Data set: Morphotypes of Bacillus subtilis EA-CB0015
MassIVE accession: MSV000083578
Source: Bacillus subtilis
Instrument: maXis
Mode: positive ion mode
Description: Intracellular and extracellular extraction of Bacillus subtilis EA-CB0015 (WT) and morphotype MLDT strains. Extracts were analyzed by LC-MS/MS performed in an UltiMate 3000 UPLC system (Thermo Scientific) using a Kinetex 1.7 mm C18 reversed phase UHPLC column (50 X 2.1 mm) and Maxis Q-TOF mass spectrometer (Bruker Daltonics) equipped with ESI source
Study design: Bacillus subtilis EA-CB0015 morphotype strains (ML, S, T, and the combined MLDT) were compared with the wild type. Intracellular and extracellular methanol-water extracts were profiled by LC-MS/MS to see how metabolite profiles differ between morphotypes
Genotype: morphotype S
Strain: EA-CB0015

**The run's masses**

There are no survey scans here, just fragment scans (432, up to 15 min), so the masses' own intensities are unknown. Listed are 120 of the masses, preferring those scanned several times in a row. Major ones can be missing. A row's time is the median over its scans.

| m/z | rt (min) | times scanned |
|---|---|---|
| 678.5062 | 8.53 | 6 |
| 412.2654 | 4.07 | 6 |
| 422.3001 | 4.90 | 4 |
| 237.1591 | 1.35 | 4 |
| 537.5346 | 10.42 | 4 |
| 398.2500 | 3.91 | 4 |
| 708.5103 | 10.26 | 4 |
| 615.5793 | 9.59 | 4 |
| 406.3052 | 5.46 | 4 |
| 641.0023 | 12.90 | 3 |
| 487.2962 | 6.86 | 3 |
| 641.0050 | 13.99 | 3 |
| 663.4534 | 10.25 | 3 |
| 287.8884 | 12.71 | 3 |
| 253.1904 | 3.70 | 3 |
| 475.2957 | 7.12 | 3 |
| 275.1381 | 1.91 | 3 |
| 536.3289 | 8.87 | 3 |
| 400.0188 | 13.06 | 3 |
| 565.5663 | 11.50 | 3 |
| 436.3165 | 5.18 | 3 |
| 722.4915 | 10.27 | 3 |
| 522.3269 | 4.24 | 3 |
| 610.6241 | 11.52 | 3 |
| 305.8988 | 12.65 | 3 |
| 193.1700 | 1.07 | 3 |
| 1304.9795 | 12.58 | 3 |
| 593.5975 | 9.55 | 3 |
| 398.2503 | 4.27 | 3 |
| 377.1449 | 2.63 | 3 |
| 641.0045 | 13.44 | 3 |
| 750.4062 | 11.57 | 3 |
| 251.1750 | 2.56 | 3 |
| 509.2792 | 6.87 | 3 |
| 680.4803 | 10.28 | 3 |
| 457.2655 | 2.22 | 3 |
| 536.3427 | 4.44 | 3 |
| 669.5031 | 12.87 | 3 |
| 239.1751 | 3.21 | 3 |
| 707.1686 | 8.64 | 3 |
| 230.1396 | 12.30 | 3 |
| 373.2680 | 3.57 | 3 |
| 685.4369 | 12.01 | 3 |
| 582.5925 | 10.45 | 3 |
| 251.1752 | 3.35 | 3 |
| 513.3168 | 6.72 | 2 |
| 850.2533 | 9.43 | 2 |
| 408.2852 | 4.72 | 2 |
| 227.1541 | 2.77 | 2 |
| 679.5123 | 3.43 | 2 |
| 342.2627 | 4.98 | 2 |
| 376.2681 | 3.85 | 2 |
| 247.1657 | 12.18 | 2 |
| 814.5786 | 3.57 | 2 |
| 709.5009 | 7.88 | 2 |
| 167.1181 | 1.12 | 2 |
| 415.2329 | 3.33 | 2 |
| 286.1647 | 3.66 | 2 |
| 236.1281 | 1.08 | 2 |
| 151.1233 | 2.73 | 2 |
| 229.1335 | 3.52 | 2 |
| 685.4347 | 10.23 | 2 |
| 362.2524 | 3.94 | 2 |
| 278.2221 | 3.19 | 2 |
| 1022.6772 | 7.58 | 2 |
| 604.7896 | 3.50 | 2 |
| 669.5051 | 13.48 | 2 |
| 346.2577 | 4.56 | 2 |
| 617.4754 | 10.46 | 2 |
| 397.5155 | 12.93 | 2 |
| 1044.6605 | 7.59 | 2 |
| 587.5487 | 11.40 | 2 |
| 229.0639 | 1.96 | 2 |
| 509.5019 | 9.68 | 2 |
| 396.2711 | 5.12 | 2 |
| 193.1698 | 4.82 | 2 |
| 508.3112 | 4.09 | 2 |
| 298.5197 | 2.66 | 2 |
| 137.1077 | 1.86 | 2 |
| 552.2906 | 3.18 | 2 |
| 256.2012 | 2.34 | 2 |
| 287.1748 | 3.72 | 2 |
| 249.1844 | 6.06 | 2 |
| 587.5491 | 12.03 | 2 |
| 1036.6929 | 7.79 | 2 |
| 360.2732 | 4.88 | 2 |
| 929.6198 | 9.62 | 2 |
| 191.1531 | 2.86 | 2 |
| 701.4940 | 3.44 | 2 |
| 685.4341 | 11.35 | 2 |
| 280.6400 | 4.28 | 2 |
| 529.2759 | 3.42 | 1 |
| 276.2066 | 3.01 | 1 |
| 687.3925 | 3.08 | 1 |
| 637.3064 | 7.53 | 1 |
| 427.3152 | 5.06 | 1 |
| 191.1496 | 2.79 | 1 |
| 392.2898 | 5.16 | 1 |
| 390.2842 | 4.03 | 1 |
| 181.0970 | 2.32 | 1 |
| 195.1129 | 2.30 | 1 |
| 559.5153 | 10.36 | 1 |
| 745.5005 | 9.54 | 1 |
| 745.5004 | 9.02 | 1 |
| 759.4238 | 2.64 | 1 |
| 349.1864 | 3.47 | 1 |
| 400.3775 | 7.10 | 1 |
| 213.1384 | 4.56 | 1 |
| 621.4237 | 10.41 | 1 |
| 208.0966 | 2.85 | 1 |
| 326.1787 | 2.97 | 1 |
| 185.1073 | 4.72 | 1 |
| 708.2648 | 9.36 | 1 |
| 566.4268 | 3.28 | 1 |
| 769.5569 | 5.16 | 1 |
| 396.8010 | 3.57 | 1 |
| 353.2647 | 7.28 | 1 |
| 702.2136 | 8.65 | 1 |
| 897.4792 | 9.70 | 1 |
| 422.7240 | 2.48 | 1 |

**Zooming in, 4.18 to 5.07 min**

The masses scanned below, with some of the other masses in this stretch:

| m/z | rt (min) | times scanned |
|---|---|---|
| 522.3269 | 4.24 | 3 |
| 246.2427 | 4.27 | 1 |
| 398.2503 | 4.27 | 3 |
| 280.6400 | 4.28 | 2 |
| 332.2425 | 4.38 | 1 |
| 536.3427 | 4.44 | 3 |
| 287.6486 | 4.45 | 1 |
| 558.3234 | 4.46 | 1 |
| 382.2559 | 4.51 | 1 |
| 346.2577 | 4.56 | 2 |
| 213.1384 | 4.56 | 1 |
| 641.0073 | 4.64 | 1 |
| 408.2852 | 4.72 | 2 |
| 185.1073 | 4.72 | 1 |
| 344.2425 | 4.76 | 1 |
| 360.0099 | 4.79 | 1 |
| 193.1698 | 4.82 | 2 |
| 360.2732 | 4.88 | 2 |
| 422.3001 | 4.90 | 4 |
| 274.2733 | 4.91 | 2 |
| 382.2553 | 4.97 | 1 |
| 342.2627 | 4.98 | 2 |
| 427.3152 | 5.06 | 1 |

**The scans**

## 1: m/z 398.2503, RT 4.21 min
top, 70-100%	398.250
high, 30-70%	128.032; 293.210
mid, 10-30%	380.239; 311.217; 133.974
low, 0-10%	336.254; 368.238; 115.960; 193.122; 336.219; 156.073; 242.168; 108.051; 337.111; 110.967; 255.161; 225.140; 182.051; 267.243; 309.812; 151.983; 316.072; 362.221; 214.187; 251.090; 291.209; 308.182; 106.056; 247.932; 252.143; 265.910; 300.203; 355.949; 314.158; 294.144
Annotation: Ion formula C19H37NNaO6+; adduct and structure open. Another ion of the same compound would help confirm this.

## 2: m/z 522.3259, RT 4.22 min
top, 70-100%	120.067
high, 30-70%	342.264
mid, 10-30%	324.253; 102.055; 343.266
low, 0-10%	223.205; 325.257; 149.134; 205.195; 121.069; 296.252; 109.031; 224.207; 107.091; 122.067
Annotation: C25H48NO10+; most likely C25H47NO10 as [M+H]+. No structure assigned.
Peaks:
  342.264 C19H36NO4+ (loss of C6H12O6)
  324.253 C19H34NO3+ (loss of C6H14O7)
  223.205 C15H27O+
  149.134 C11H17+
  120.067 C4H10NO3+
  102.055 C4H8NO2+

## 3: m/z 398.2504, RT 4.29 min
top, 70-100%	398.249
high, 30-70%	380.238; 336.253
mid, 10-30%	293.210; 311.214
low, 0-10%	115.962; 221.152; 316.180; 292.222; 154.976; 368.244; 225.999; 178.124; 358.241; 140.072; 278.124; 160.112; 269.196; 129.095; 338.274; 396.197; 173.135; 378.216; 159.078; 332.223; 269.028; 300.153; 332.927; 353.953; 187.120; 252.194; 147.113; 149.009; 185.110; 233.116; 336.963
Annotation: C19H37NNaO6+; most likely C19H37NO6 as [M+Na]+. No structure assigned. Another ion of the same compound would help confirm this.
Peaks:
  398.249 precursor
  380.238 C19H35NNaO5+ (loss of H2O)
  368.244 C18H35NNaO5+ (loss of CH2O)
  336.253 C18H35NNaO3+ (loss of CH2O3)
  252.194 C13H27NNaO2+ (loss of C6H10O4)
  221.152 C12H22NaO2+ (loss of C7H15NO4)
  178.124 C11H16NO+
  160.112 C11H14N+
  149.009 C4H5O6+
  140.072 C7H10NO2+

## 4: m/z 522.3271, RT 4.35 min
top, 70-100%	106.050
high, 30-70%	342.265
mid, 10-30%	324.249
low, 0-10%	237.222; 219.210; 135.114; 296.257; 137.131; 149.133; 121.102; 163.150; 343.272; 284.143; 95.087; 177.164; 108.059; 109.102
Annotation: C25H48NO10+; most likely C25H47NO10 as [M+H]+. No structure assigned. Likely class: Fatty Acyls.
Peaks:
  342.265 C19H36NO4+ (loss of C6H12O6)
  237.222 C16H29O+
  219.210 C16H27+
  106.050 C3H8NO3+

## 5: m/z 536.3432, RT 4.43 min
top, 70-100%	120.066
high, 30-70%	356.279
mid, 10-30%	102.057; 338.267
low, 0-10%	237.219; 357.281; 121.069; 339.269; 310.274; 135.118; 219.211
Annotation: C26H50NO10+; most likely C26H49NO10 as [M+H]+. No structure assigned.
Peaks:
  356.279 C20H38NO4+ (loss of C6H12O6)
  338.267 C20H36NO3+ (loss of C6H14O7)
  120.066 C4H10NO3+
  102.057 C4H8NO2+

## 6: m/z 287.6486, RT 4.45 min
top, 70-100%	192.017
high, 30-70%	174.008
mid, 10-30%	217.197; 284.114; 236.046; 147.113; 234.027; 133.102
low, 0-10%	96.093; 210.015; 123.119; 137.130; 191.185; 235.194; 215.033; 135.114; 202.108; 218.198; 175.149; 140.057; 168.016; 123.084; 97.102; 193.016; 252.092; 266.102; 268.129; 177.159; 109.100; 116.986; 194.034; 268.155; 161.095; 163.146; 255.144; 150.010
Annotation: No confident formula. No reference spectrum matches.

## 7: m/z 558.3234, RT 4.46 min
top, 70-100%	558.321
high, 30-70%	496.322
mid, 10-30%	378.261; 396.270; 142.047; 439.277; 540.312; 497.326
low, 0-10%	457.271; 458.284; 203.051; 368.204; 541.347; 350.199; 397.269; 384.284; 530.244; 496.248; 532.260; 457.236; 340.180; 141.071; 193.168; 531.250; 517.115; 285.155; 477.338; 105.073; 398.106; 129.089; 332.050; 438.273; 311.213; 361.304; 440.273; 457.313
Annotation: Comes out with scan 5, and the two masses fit one molecule, C26H49NO10, as [M+H]+ there and [M+Na]+ here. That would make the ion C26H49NNaO10+.
Peaks:
  558.321 precursor
  540.312 C26H47NNaO9+ (loss of H2O)
  496.322 C25H47NNaO7+ (loss of CH2O3)
  438.273 C20H40NO9+ (loss of C6H9NaO)
  396.270 C20H39NNaO5+ (loss of C6H10O5)
  378.261 C20H37NNaO4+ (loss of C6H12O6)
  368.204 C17H31NNaO6+ (loss of C9H18O4)
  285.155 C11H25O8+
  142.047 C4H9NNaO3+
  141.071 C11H9+

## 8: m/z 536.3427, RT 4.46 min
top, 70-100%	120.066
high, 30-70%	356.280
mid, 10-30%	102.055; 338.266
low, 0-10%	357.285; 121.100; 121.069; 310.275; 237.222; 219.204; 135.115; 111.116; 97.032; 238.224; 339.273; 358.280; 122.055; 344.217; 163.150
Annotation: C26H50NO10+; most likely C26H49NO10 as [M+H]+. No structure assigned. A better scan would help confirm this.
Peaks:
  356.280 C20H38NO4+ (loss of C6H12O6)
  310.275 C19H36NO2+
  237.222 C16H29O+
  120.066 C4H10NO3+
  102.055 C4H8NO2+

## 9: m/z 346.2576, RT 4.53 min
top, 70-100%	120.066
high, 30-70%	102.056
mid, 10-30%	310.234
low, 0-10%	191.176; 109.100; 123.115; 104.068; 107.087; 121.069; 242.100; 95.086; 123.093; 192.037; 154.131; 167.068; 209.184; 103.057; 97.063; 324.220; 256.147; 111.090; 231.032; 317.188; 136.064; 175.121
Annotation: C18H36NO5+; most likely C18H35NO5 as [M+H]+. No structure assigned. Likely class: Carboxylic acids and derivatives. A better scan would help confirm this.
Peaks:
  120.066 C4H10NO3+
  102.056 C4H8NO2+
  95.086 C7H11+

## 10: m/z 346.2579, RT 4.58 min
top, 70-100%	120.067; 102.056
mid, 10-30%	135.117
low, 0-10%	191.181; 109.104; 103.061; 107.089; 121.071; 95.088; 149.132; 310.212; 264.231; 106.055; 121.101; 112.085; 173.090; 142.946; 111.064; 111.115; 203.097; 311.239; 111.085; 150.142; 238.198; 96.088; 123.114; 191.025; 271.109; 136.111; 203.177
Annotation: C18H36NO5+; most likely C18H35NO5 as [M+H]+. No structure assigned. Likely class: Carboxylic acids and derivatives.
Peaks:
  149.132 C11H17+
  135.117 C10H15+
  120.067 C4H10NO3+
  102.056 C4H8NO2+

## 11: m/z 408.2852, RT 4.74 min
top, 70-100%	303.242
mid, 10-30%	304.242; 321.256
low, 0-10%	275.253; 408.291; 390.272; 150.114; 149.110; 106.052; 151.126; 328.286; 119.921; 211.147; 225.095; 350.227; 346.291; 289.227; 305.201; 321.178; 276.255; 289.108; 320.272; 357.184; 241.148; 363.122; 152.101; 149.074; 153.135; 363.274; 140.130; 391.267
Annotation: Formula candidates: C22H38N3O4+, score 0.76; C20H43NO5P+, score 0.24. Top candidate: [M+H]+ of C22H37N3O4. Assuming C22H38N3O4+: peaks explained: 321.256 C19H33N2O2+, 303.242 C19H31N2O+, 150.114 C6H16NO3+. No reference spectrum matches.

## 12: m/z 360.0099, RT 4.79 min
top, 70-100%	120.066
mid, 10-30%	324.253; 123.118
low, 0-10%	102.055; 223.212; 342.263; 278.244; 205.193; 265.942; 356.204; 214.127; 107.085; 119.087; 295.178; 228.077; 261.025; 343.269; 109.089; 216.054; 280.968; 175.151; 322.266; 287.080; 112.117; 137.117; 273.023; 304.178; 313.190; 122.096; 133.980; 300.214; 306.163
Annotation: Low-mass fragments fit 123.118 C9H15+, 120.066 C4H10NO3+, 102.055 C4H8NO2+. No confident formula. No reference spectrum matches.

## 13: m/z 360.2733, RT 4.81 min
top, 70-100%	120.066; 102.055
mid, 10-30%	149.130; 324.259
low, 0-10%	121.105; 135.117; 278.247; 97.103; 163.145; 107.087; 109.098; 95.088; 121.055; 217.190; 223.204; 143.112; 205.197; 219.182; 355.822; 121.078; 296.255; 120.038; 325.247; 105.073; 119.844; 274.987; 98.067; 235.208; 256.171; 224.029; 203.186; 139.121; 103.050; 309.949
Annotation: C19H38NO5+; most likely C19H37NO5 as [M+H]+. No structure assigned. Likely class: Carboxylic acids and derivatives.
Peaks:
  278.247 C18H32NO+
  135.117 C10H15+
  120.066 C4H10NO3+
  107.087 C8H11+
  102.055 C4H8NO2+

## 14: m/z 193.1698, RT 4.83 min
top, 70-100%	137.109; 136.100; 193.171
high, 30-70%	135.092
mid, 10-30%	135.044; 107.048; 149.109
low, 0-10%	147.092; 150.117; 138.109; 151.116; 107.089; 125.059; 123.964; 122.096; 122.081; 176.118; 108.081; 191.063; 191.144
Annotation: Mass differences fit C4H8 to 137.109. Formula candidates: C12H21N2+, score 0.58. Top candidate: [M+H]+ of C12H20N2. Assuming C12H21N2+: assigned product ions: 137.109 C8H13N2+, 135.092 C8H11N2+. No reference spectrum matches.

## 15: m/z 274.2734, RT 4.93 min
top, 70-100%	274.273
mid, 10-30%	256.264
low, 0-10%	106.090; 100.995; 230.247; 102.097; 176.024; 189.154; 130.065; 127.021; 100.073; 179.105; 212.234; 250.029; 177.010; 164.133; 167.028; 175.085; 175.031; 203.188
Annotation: Ion formula probably C16H36NO2+.

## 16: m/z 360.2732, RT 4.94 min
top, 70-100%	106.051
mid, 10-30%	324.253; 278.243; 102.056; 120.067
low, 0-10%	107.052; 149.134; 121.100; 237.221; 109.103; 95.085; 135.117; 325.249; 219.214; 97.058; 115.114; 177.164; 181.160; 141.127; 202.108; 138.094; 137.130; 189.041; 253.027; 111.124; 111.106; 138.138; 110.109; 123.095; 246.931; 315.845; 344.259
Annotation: C19H38NO5+; most likely C19H37NO5 as [M+H]+. No structure assigned. Likely class: Carboxylic acids and derivatives.
Peaks:
  324.253 C19H34NO3+ (loss of 2 H2O)
  237.221 C16H29O+ (loss of C3H9NO4)
  149.134 C11H17+
  135.117 C10H15+
  106.051 C3H8NO3+
  102.056 C4H8NO2+
  95.085 C7H11+

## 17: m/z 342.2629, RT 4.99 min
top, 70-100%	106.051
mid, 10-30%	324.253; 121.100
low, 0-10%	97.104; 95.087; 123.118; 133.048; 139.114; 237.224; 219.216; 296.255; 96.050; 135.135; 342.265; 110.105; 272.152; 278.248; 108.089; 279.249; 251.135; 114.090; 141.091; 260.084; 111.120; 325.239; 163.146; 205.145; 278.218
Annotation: Ion formula C19H36NO4+; adduct and structure open. Likely class: Carboxylic acids and derivatives.
Peaks:
  342.265 precursor
  325.239 C19H33O4+ (loss of NH3)
  324.253 C19H34NO3+ (loss of H2O)
  278.248 C18H32NO+ (loss of CH2O2 + H2O)
  205.145 C10H21O4+ (loss of C9H15N)
  141.091 C8H13O2+
  133.048 C5H9O4+
  123.118 C9H15+
  106.051 C3H8NO3+

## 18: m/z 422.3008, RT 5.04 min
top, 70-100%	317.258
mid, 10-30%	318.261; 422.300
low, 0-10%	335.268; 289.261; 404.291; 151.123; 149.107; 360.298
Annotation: Formula candidates: C23H40N3O4+, score 0.81. Top candidate: [M+H]+ of C23H39N3O4. Assuming C23H40N3O4+: fragments: 404.291 C23H38N3O3+, 335.268 C20H35N2O2+, 317.258 C20H33N2O+. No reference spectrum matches.

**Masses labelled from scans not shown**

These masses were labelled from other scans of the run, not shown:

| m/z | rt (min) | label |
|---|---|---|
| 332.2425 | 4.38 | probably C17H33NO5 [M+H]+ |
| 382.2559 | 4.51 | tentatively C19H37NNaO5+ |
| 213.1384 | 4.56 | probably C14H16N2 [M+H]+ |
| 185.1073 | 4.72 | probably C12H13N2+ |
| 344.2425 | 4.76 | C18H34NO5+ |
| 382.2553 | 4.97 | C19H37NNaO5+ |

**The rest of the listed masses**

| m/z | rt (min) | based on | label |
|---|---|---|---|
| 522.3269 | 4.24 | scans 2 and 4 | probably C25H47NO10 [M+H]+ |
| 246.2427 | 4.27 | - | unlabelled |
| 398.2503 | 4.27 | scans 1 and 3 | probably C19H37NO6 [M+Na]+ |
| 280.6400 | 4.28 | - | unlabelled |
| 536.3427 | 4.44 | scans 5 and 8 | probably C26H49NO10 [M+H]+ |
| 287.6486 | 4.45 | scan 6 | unlabelled |
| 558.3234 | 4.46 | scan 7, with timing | probably [M+Na]+ of the molecule that gives 536.3427 (C26H49NO10) |
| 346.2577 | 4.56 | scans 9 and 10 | probably C18H35NO5 [M+H]+ |
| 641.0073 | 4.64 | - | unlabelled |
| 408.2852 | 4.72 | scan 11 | unlabelled |
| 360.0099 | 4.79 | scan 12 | unlabelled |
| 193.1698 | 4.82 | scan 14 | unlabelled |
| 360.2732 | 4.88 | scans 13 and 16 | probably C19H37NO5 [M+H]+ |
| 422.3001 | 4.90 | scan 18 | unlabelled |
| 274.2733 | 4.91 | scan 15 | tentatively C16H36NO2+ |
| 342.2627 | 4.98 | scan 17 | C19H36NO4+ |
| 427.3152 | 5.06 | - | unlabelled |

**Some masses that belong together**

- At 4.44 min, 2 masses probably come from one molecule, C26H49NO10: 536.3427 [M+H]+ and 558.3234 [M+Na]+.